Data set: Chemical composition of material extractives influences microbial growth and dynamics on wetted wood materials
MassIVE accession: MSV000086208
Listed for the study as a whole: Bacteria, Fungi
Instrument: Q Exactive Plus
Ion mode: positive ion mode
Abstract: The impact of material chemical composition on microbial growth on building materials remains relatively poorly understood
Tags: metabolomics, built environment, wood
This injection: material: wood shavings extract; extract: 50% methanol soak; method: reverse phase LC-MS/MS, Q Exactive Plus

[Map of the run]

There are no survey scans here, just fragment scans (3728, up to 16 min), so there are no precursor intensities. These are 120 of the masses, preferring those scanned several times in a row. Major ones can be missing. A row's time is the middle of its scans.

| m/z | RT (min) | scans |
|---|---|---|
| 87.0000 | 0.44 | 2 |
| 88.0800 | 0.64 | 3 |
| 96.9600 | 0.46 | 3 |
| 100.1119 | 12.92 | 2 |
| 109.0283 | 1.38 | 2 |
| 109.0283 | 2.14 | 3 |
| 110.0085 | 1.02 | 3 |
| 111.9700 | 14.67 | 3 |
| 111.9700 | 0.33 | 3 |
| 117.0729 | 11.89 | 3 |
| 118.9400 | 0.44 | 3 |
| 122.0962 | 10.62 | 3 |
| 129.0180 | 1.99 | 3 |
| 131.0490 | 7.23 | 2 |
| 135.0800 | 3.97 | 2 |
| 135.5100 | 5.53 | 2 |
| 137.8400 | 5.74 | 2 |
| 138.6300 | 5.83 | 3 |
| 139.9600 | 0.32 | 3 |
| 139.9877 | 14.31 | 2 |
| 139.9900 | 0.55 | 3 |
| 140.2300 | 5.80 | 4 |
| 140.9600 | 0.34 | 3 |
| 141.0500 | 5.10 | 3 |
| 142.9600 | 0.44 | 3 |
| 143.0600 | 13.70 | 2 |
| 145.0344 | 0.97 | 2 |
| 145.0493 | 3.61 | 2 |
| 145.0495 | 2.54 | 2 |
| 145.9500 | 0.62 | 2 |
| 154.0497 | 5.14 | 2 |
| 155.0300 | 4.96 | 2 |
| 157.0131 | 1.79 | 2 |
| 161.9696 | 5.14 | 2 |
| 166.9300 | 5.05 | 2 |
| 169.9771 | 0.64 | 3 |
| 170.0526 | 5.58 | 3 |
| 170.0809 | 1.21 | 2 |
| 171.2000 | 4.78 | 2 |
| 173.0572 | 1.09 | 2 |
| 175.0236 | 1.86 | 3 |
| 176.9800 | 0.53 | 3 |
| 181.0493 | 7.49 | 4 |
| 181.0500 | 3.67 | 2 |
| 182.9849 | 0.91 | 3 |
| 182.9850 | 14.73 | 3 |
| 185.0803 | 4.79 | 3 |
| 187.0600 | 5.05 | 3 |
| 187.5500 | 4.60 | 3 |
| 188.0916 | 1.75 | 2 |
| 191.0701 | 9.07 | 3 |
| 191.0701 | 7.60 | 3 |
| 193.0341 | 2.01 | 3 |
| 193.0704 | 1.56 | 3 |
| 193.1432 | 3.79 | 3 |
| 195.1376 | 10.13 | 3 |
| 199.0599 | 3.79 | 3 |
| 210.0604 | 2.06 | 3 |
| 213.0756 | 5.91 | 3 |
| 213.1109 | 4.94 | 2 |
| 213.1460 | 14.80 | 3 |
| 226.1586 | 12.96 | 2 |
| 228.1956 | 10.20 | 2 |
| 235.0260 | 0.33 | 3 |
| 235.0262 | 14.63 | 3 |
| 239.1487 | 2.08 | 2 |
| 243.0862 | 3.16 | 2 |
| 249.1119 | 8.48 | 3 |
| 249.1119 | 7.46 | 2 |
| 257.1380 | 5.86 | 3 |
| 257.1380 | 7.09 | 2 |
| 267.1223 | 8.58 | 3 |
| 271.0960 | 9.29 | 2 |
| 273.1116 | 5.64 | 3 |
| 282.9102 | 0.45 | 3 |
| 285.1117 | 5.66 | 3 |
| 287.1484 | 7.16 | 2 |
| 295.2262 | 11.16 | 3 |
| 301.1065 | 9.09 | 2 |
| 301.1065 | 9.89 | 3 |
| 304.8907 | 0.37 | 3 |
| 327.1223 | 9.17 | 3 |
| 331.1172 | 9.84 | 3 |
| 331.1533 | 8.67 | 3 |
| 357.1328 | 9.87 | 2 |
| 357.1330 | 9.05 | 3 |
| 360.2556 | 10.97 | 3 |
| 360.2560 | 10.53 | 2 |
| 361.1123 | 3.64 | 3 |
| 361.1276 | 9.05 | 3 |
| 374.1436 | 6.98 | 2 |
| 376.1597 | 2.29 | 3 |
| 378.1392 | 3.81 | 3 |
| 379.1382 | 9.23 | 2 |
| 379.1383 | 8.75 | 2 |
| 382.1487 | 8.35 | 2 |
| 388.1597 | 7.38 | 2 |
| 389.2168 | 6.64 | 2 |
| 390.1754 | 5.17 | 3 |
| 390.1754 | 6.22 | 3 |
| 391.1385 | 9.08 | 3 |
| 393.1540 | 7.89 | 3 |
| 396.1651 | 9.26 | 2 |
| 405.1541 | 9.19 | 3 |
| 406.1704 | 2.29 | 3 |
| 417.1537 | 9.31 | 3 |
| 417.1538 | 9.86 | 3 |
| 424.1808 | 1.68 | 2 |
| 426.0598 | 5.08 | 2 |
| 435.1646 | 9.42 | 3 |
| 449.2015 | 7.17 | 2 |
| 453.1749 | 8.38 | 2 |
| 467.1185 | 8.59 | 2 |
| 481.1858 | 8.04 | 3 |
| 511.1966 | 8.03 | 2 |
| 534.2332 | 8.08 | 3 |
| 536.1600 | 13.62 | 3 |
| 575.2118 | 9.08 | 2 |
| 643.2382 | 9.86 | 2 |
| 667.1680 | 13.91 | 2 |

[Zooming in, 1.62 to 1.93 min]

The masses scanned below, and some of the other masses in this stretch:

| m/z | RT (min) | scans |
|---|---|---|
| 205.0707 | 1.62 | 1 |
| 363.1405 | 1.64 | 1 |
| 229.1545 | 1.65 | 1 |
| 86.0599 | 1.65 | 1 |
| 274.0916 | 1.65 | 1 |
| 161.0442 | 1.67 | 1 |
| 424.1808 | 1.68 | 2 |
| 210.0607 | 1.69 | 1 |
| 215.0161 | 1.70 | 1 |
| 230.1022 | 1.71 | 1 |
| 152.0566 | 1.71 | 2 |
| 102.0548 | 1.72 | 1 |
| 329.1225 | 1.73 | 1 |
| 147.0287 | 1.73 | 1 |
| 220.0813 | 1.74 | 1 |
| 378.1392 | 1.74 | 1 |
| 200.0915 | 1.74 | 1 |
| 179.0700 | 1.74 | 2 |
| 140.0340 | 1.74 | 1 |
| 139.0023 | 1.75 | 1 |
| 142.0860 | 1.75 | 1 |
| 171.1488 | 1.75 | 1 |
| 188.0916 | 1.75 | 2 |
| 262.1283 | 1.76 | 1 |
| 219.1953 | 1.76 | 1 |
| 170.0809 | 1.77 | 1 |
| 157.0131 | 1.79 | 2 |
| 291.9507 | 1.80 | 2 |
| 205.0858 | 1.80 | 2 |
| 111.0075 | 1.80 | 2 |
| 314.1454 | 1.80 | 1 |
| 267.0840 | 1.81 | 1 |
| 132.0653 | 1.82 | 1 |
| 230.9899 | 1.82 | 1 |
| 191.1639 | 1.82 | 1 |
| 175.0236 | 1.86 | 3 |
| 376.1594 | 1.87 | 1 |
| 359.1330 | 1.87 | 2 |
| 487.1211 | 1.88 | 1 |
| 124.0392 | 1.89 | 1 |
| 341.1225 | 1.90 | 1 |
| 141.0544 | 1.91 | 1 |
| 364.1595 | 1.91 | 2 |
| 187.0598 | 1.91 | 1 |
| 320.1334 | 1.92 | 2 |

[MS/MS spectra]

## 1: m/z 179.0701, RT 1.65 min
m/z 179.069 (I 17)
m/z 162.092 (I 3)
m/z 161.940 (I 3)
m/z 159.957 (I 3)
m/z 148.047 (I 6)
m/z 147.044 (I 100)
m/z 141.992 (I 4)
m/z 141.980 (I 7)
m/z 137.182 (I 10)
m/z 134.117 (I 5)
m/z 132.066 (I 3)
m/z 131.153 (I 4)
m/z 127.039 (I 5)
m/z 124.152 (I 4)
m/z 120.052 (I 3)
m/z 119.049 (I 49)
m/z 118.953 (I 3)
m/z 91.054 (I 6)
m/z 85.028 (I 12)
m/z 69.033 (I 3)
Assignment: [M+H]+ of C10H10O3; probably Methyl 4-hydroxycinnamate, COC(=O)C=Cc1ccc(O)cc1 or a near isomer. Likely class: Cinnamic acids and derivatives.
Chance of each structure for C10H10O3 [M+H]+:
  0.40 Methyl 4-hydroxycinnamate, COC(=O)C=Cc1ccc(O)cc1
  0.04 methyl (2E)-3-(3-hydroxyphenyl)acrylate, COC(=O)C=Cc1cccc(O)c1
  0.56 other
Peak assignments:
  85.028 C4H5O2+ loss of C6H6O
  91.054 C7H7+ loss of C3H4O3
  119.049 C8H7O+ loss of C2H4O2
  127.039 C6H7O3+ loss of C4H4
  147.044 C9H7O2+ loss of CH4O
  179.069 C10H11O3+ precursor

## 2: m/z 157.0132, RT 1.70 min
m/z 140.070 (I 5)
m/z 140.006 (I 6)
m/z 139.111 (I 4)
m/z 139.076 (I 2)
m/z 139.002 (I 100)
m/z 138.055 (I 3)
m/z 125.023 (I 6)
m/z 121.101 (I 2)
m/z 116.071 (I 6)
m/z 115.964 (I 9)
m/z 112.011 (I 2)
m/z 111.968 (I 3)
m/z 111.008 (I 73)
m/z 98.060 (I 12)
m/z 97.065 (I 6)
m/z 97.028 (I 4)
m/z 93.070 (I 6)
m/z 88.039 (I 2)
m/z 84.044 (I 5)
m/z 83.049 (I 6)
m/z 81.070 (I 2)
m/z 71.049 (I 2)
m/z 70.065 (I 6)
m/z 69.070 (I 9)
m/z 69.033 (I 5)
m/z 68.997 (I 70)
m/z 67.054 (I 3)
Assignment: Composition C6H5O5+; not identified further. Possibly formed in the source.
Peak assignments:
  68.997 C3HO2+ loss of C3H4O3
  69.033 C4H5O+ loss of C2O4
  111.008 C5H3O3+ loss of CH2O2

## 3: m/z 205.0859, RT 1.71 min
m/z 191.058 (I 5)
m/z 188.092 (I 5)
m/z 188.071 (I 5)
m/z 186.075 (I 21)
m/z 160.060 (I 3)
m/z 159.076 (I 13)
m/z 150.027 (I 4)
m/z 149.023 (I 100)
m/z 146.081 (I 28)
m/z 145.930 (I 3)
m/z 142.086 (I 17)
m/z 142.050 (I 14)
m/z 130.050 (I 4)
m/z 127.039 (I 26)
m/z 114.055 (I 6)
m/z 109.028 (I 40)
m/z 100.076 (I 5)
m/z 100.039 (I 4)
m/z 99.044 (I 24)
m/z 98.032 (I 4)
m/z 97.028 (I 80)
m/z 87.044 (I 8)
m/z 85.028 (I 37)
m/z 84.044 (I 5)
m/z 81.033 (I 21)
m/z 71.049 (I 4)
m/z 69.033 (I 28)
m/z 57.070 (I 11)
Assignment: Composition C12H13O3+; not identified further.
Peak assignments:
  57.070 C4H9+
  69.033 C4H5O+
  81.033 C5H5O+
  85.028 C4H5O2+
  87.044 C4H7O2+
  97.028 C5H5O2+
  99.044 C5H7O2+
  109.028 C6H5O2+ loss of C6H8O
  127.039 C6H7O3+ loss of C6H6
  149.023 C8H5O3+ loss of C4H8

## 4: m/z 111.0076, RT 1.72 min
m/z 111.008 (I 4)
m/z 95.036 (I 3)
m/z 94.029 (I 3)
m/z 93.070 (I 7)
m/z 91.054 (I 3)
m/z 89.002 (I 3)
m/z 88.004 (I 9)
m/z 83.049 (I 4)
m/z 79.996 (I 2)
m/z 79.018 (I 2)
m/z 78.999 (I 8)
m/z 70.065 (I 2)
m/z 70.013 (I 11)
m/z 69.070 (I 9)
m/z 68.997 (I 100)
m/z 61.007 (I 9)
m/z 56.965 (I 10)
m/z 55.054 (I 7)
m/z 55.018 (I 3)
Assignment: Composition C5H3O3+; not identified further. Possibly formed in the source.
Peak assignments:
  68.997 C3HO2+ loss of C2H2O
  111.008 C5H3O3+ precursor

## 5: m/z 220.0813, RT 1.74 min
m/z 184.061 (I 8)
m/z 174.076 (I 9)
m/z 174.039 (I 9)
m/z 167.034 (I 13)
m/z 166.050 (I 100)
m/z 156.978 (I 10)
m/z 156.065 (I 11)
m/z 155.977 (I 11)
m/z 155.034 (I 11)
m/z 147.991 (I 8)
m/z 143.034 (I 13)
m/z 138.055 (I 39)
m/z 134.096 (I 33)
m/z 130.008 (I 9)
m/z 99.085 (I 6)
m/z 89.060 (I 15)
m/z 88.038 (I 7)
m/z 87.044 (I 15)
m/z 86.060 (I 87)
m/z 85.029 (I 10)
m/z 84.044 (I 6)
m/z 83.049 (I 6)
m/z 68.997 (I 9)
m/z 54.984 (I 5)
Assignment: C8H14NO6+; most likely C8H13NO6 as [M+H]+. No structure assigned.
Peak assignments:
  68.997 C3HO2+
  83.049 C5H7O+
  84.044 C4H6NO+
  85.029 C4H5O2+
  86.060 C4H8NO+
  87.044 C4H7O2+
  88.038 C3H6NO2+
  89.060 C4H9O2+
  138.055 C7H8NO2+
  143.034 C6H7O4+ loss of C2H7NO2
  155.034 C7H7O4+
  156.065 C7H10NO3+ loss of CH2O2 + H2O
  166.050 C8H8NO3+ loss of 3 H2O
  167.034 C8H7O4+ loss of 2 H2O + NH3
  174.039 C6H8NO5+ loss of C2H6O
  174.076 C7H12NO4+ loss of CH2O2

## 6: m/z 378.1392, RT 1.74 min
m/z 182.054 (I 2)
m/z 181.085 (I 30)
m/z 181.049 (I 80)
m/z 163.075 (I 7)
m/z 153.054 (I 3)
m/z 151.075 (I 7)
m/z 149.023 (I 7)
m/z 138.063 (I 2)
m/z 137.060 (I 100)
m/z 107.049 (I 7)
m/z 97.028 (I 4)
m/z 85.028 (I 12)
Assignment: C15H24NO10+; most likely C15H20O10 as [M+NH4]+. No structure assigned.
Peak assignments:
  85.028 C4H5O2+
  107.049 C7H7O+
  137.060 C8H9O2+
  149.023 C8H5O3+
  151.075 C9H11O2+
  163.075 C10H11O2+
  181.049 C9H9O4+
  181.085 C10H13O3+

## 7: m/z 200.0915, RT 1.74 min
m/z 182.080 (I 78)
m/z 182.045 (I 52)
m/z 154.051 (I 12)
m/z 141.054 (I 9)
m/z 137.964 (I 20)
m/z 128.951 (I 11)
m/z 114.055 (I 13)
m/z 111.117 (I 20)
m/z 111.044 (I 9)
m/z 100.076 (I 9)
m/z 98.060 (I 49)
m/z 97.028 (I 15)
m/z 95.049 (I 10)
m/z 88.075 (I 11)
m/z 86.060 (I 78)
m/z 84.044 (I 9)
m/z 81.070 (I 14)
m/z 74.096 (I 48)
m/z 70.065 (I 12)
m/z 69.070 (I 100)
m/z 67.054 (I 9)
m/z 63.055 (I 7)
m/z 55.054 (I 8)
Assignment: Composition C9H14NO4+; not identified further.
Peak assignments:
  55.054 C4H7+
  67.054 C5H7+
  69.070 C5H9+
  70.065 C4H8N+
  81.070 C6H9+
  84.044 C4H6NO+
  86.060 C4H8NO+
  88.075 C4H10NO+
  95.049 C6H7O+
  97.028 C5H5O2+
  98.060 C5H8NO+
  100.076 C5H10NO+
  111.044 C6H7O2+ loss of C3H7NO2
  114.055 C5H8NO2+ loss of C4H6O2
  141.054 C7H9O3+ loss of C2H5NO
  182.080 C9H12NO3+ loss of H2O

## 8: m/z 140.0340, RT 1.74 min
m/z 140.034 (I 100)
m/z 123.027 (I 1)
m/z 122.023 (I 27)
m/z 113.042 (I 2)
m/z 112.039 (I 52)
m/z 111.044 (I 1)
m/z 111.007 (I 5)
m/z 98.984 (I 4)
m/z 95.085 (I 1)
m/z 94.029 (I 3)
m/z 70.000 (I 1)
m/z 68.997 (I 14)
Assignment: C6H6NO3+; most likely C6H5NO3 as [M+H]+. No structure assigned.
Chance of each structure for C6H5NO3 [M+H]+:
  0.16 5-Hydroxypicolinic acid, O=C(O)c1ccc(O)cn1
  0.03 2-oxo-3H-pyridine-6-carboxylic acid, O=C1CC=CC(C(=O)O)=N1
  0.81 other
Peak assignments:
  68.997 C3HO2+ loss of C3H5NO
  94.029 C5H4NO+ loss of CH2O2
  111.007 C5H3O3+ loss of CH3N
  112.039 C5H6NO2+ loss of CO
  122.023 C6H4NO2+ loss of H2O
  140.034 C6H6NO3+ precursor

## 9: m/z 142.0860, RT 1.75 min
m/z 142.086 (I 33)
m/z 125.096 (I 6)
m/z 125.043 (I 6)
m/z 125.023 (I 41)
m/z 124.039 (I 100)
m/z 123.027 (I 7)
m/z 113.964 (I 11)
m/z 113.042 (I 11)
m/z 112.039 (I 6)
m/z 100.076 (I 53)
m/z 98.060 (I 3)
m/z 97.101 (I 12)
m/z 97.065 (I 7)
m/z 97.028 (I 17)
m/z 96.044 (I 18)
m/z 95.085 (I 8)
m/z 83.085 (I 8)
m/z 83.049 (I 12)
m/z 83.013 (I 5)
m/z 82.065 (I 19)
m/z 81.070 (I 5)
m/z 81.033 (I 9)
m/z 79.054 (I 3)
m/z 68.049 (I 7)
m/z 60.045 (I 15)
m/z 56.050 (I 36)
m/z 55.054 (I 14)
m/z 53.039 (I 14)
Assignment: Composition C7H12NO2+; not identified further.
Chance of each structure for C7H13NO3 [M+H-H2O]+:
  0.10 C2:0 N-Acyl 5-aminovaleric acid, CC(=O)NCCCCC(=O)O
  0.90 other
Peak assignments:
  53.039 C4H5+ loss of C3H7NO2
  55.054 C4H7+ loss of C3H5NO2
  56.050 C3H6N+ loss of C4H6O2
  60.045 C2H6NO+ loss of C5H6O
  68.049 C4H6N+ loss of C3H6O2
  81.033 C5H5O+ loss of C2H7NO
  81.070 C6H9+ loss of CH3NO2
  82.065 C5H8N+ loss of C2H4O2
  83.013 C4H3O2+ loss of C3H9N
  83.049 C5H7O+ loss of C2H5NO
  83.085 C6H11+ loss of CHNO2
  96.044 C5H6NO+ loss of C2H6O
  97.028 C5H5O2+ loss of C2H7N
  97.065 C6H9O+ loss of CH3NO
  100.076 C5H10NO+ loss of C2H2O
  112.039 C5H6NO2+ loss of C2H6
  142.086 C7H12NO2+ precursor

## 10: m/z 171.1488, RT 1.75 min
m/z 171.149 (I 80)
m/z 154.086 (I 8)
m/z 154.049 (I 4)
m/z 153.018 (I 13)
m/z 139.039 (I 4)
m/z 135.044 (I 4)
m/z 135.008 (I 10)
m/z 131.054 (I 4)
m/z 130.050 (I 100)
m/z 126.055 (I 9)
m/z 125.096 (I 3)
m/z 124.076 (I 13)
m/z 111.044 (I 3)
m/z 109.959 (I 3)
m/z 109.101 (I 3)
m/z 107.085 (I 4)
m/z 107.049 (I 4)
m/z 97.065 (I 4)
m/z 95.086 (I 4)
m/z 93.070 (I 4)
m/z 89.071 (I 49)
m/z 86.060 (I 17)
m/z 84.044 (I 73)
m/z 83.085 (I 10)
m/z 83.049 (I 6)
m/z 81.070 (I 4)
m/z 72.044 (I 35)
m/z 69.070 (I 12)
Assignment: Tentative composition C9H19N2O+.
Peak assignments:
  69.070 C5H9+
  72.044 C3H6NO+ loss of C6H13N
  83.049 C5H7O+ loss of C4H12N2
  83.085 C6H11+ loss of C3H8N2O
  84.044 C4H6NO+ loss of C5H13N
  86.060 C4H8NO+ loss of C5H11N
  89.071 C3H9N2O+ loss of C6H10
  93.070 C7H9+
  95.086 C7H11+ loss of C2H8N2O
  97.065 C6H9O+ loss of C3H10N2
  171.149 C9H19N2O+ precursor

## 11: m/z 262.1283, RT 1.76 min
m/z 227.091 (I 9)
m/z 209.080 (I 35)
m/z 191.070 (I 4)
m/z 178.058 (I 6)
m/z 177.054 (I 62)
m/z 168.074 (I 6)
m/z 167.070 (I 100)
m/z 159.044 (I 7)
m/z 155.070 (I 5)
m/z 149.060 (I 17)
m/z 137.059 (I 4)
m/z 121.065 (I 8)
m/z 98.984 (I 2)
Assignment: Tentatively 1-(4-hydroxy-3,5-dimethoxyphenyl)propane-1,2,3-triol, COc1cc(C(O)C(O)CO)cc(OC)c1O (C11H16O6, [M+NH4]+).
Chance of each structure for C11H16O6 [M+NH4]+:
  0.52 1-(4-hydroxy-3,5-dimethoxyphenyl)propane-1,2,3-triol, COc1cc(C(O)C(O)CO)cc(OC)c1O
  0.48 other
Peak assignments:
  121.065 C8H9O+
  137.059 C8H9O2+
  149.060 C9H9O2+
  155.070 C8H11O3+
  159.044 C10H7O2+
  167.070 C9H11O3+
  177.054 C10H9O3+
  191.070 C11H11O3+
  209.080 C11H13O4+ loss of 2 H2O + NH3
  227.091 C11H15O5+ loss of H2O + NH3

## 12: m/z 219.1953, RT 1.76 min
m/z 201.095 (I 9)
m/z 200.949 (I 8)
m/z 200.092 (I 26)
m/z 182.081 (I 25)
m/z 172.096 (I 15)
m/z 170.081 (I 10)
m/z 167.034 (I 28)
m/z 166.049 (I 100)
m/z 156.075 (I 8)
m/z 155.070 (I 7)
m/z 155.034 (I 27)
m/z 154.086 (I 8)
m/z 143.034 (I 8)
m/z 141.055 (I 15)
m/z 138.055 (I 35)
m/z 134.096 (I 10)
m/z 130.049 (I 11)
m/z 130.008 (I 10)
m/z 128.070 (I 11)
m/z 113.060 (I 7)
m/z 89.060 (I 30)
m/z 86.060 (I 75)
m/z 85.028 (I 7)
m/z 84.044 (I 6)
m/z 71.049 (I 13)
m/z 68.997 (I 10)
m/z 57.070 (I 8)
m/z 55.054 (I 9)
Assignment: Tentative composition C12H27O3+. Some main peaks are unassigned, so the spectrum may be mixed.

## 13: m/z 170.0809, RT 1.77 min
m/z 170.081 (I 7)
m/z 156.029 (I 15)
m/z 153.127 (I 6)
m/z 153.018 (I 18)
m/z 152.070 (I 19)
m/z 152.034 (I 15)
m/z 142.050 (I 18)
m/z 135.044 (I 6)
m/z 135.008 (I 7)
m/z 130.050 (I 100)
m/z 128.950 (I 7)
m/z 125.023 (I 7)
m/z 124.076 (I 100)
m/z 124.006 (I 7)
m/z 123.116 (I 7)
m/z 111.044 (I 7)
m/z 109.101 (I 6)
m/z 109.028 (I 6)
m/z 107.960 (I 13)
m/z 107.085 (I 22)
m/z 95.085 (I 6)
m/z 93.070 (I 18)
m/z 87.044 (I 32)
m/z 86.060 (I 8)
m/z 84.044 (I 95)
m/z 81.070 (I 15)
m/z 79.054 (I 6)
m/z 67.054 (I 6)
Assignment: C8H12NO3+; most likely C8H11NO3 as [M+H]+. No structure assigned.
Peak assignments:
  67.054 C5H7+
  79.054 C6H7+ loss of C2H5NO3
  81.070 C6H9+ loss of C2H3NO3
  84.044 C4H6NO+ loss of C4H6O2
  86.060 C4H8NO+ loss of C4H4O2
  87.044 C4H7O2+ loss of C4H5NO
  93.070 C7H9+ loss of CH3NO3
  95.085 C7H11+ loss of CHNO3
  109.028 C6H5O2+ loss of C2H7NO
  111.044 C6H7O2+ loss of C2H5NO
  124.076 C7H10NO+ loss of CH2O2
  125.023 C6H5O3+ loss of C2H7N
  130.050 C5H8NO3+ loss of C3H4
  135.044 C8H7O2+ loss of H2O + NH3
  142.050 C6H8NO3+ loss of C2H4
  152.070 C8H10NO2+ loss of H2O
  170.081 C8H12NO3+ precursor

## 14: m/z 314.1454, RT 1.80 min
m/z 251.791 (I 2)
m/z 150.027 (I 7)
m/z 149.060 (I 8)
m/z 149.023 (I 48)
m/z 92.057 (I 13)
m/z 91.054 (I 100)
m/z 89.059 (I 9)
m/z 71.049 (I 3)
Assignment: Tentative composition C19H21O4+. What was isolated is the M+1 isotope of that ion.

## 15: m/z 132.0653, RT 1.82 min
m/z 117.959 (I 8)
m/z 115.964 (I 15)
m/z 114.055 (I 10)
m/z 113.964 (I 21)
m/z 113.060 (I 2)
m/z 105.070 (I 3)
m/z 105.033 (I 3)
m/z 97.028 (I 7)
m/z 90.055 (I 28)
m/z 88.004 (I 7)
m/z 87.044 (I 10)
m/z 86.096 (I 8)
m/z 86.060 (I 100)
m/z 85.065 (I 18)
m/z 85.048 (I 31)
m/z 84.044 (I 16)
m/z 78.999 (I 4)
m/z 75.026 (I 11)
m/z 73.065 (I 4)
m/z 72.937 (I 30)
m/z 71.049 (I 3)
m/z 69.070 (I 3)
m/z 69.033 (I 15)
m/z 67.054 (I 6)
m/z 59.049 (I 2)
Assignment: C5H10NO3+; most likely C5H9NO3 as [M+H]+. No structure assigned.
Peak assignments:
  69.033 C4H5O+ loss of CH5NO2
  84.044 C4H6NO+ loss of CH4O2
  86.060 C4H8NO+ loss of CH2O2
  87.044 C4H7O2+ loss of CH3NO
  90.055 C3H8NO2+ loss of C2H2O
  97.028 C5H5O2+ loss of H2O + NH3
  114.055 C5H8NO2+ loss of H2O

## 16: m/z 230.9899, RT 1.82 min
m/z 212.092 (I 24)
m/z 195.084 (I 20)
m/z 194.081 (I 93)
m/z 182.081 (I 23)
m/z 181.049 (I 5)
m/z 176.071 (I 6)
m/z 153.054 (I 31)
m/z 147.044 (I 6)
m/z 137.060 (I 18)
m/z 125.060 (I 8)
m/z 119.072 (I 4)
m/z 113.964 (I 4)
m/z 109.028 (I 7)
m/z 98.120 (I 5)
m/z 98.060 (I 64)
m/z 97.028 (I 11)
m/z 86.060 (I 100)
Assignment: Composition C6H8KO7+; not identified further. This ion alone may not settle the call. Some main peaks are unassigned, so the spectrum may be mixed.

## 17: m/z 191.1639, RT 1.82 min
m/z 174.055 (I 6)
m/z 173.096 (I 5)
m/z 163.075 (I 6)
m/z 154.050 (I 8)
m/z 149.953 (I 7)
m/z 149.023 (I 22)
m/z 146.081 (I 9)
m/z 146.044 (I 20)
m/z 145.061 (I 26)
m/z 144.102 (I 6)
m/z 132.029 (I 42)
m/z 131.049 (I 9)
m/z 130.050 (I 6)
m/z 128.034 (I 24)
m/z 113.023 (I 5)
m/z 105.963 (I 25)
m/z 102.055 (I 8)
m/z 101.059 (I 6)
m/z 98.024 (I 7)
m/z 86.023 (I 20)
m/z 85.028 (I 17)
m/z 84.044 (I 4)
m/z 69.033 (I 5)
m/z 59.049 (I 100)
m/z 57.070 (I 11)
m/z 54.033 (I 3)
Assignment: Tentative composition C10H23O3+. Some main peaks are unassigned, so the spectrum may be mixed.

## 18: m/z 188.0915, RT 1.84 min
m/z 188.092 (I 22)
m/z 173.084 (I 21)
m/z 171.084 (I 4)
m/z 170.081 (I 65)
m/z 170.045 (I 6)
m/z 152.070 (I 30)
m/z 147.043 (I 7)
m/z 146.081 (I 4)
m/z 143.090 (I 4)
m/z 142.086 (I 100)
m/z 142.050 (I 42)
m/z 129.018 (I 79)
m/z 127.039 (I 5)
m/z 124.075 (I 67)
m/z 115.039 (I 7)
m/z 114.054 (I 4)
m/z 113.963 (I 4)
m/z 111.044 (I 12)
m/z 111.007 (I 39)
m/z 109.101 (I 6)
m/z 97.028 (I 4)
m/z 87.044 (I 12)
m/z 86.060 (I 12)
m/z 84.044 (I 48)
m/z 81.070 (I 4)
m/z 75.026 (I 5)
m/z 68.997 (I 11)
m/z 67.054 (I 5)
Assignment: C8H14NO4+; most likely C8H13NO4 as [M+H]+. No structure assigned.
Peak assignments:
  67.054 C5H7+
  68.997 C3HO2+
  81.070 C6H9+
  84.044 C4H6NO+
  86.060 C4H8NO+
  87.044 C4H7O2+
  97.028 C5H5O2+ loss of C3H9NO2
  111.007 C5H3O3+
  111.044 C6H7O2+ loss of C2H7NO2
  115.039 C5H7O3+ loss of C3H7NO
  124.075 C7H10NO+ loss of CH2O2 + H2O
  127.039 C6H7O3+ loss of C2H7NO
  129.018 C5H5O4+ loss of C3H9N
  142.050 C6H8NO3+ loss of C2H6O
  142.086 C7H12NO2+ loss of CH2O2
  152.070 C8H10NO2+ loss of 2 H2O
  170.081 C8H12NO3+ loss of H2O
  188.092 C8H14NO4+ precursor

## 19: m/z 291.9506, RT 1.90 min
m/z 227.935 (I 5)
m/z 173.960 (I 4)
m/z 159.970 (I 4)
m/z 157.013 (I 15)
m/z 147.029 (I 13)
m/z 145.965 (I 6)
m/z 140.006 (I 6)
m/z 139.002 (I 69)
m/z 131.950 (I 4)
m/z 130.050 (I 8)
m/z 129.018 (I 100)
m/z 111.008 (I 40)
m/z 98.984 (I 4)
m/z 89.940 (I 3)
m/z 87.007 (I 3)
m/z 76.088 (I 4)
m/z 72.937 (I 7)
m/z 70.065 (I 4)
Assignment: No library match. Tentative formulas, best first: C6H7KNO8S+, score 0.79. If right, neutral C6H7NO8S, [M+K]+. If C6H7KNO8S+: assigned ions: 227.935 C5H3KNO5S+, 157.013 C6H5O5+, 147.029 C5H7O5+, 129.018 C5H5O4+, 111.008 C5H3O3+.

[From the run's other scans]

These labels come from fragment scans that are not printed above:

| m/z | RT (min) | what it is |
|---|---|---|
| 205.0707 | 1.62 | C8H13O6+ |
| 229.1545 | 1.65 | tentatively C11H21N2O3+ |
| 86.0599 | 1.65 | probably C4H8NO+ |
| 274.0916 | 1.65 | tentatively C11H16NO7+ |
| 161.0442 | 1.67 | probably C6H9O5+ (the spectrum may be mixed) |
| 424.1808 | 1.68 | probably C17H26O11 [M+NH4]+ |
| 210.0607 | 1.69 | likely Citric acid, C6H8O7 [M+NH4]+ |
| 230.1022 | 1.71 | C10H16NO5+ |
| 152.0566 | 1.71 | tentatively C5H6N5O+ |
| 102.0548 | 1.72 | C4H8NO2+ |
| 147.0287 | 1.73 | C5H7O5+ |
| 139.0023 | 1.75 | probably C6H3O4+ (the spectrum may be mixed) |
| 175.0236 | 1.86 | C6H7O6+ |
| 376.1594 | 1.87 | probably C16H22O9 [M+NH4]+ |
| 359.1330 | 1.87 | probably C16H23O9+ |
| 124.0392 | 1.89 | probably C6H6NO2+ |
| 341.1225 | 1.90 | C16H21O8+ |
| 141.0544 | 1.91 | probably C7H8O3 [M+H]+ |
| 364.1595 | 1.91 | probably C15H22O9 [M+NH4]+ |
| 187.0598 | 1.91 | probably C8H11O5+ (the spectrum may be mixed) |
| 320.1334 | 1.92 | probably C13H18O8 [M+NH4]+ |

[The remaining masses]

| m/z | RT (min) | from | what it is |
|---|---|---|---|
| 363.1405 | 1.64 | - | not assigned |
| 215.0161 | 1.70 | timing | probably [M+Na]+ of the molecule that gives 210.0607 (likely Citric acid) |
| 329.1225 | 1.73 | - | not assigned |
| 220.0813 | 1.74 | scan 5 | probably C8H13NO6 [M+H]+ |
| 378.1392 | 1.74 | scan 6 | probably C15H20O10 [M+NH4]+ |
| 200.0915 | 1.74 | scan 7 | C9H14NO4+ |
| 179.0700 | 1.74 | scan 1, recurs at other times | likely Methyl 4-hydroxycinnamate or an isomer, C10H10O3 [M+H]+ (perhaps background, or a peak's tail) |
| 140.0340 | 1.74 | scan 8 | probably C6H5NO3 [M+H]+ |
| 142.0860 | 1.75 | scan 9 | C7H12NO2+ |
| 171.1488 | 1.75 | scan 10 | tentatively C9H19N2O+ |
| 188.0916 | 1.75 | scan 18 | probably C8H13NO4 [M+H]+ |
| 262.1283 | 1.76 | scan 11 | tentatively 1-(4-hydroxy-3,5-dimethoxyphenyl)propane-1,2,3-triol, C11H16O6 [M+NH4]+ |
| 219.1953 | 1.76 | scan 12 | tentatively C12H27O3+ (the spectrum may be mixed) |
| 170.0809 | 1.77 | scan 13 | probably C8H11NO3 [M+H]+ |
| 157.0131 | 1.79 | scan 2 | C6H5O5+ |
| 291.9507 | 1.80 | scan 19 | not assigned |
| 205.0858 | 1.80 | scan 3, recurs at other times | C12H13O3+ (perhaps background, or a peak's tail) |
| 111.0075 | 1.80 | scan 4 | probably C5H3O3+ |
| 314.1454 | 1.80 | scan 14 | perhaps an isotope peak of C19H21O4+ |
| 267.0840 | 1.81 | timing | probably [M+Na]+ of the molecule that gives 262.1283 (C11H16O6) |
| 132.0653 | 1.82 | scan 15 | probably C5H9NO3 [M+H]+ |
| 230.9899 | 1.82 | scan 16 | probably C6H8KO7+ (the spectrum may be mixed) |
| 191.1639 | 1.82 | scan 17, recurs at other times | tentatively C10H23O3+ (the spectrum may be mixed) (perhaps background, or a peak's tail) |
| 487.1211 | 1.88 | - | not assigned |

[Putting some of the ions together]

- At 1.69 min, 2 masses probably come from one molecule, likely Citric acid (C6H8O7): 210.0607 [M+NH4]+ and 215.0161 [M+Na]+.
- At 1.76 min, 2 masses probably come from one molecule, tentatively 1-(4-hydroxy-3,5-dimethoxyphenyl)propane-1,2,3-triol (C11H16O6): 262.1283 [M+NH4]+ and 267.0840 [M+Na]+.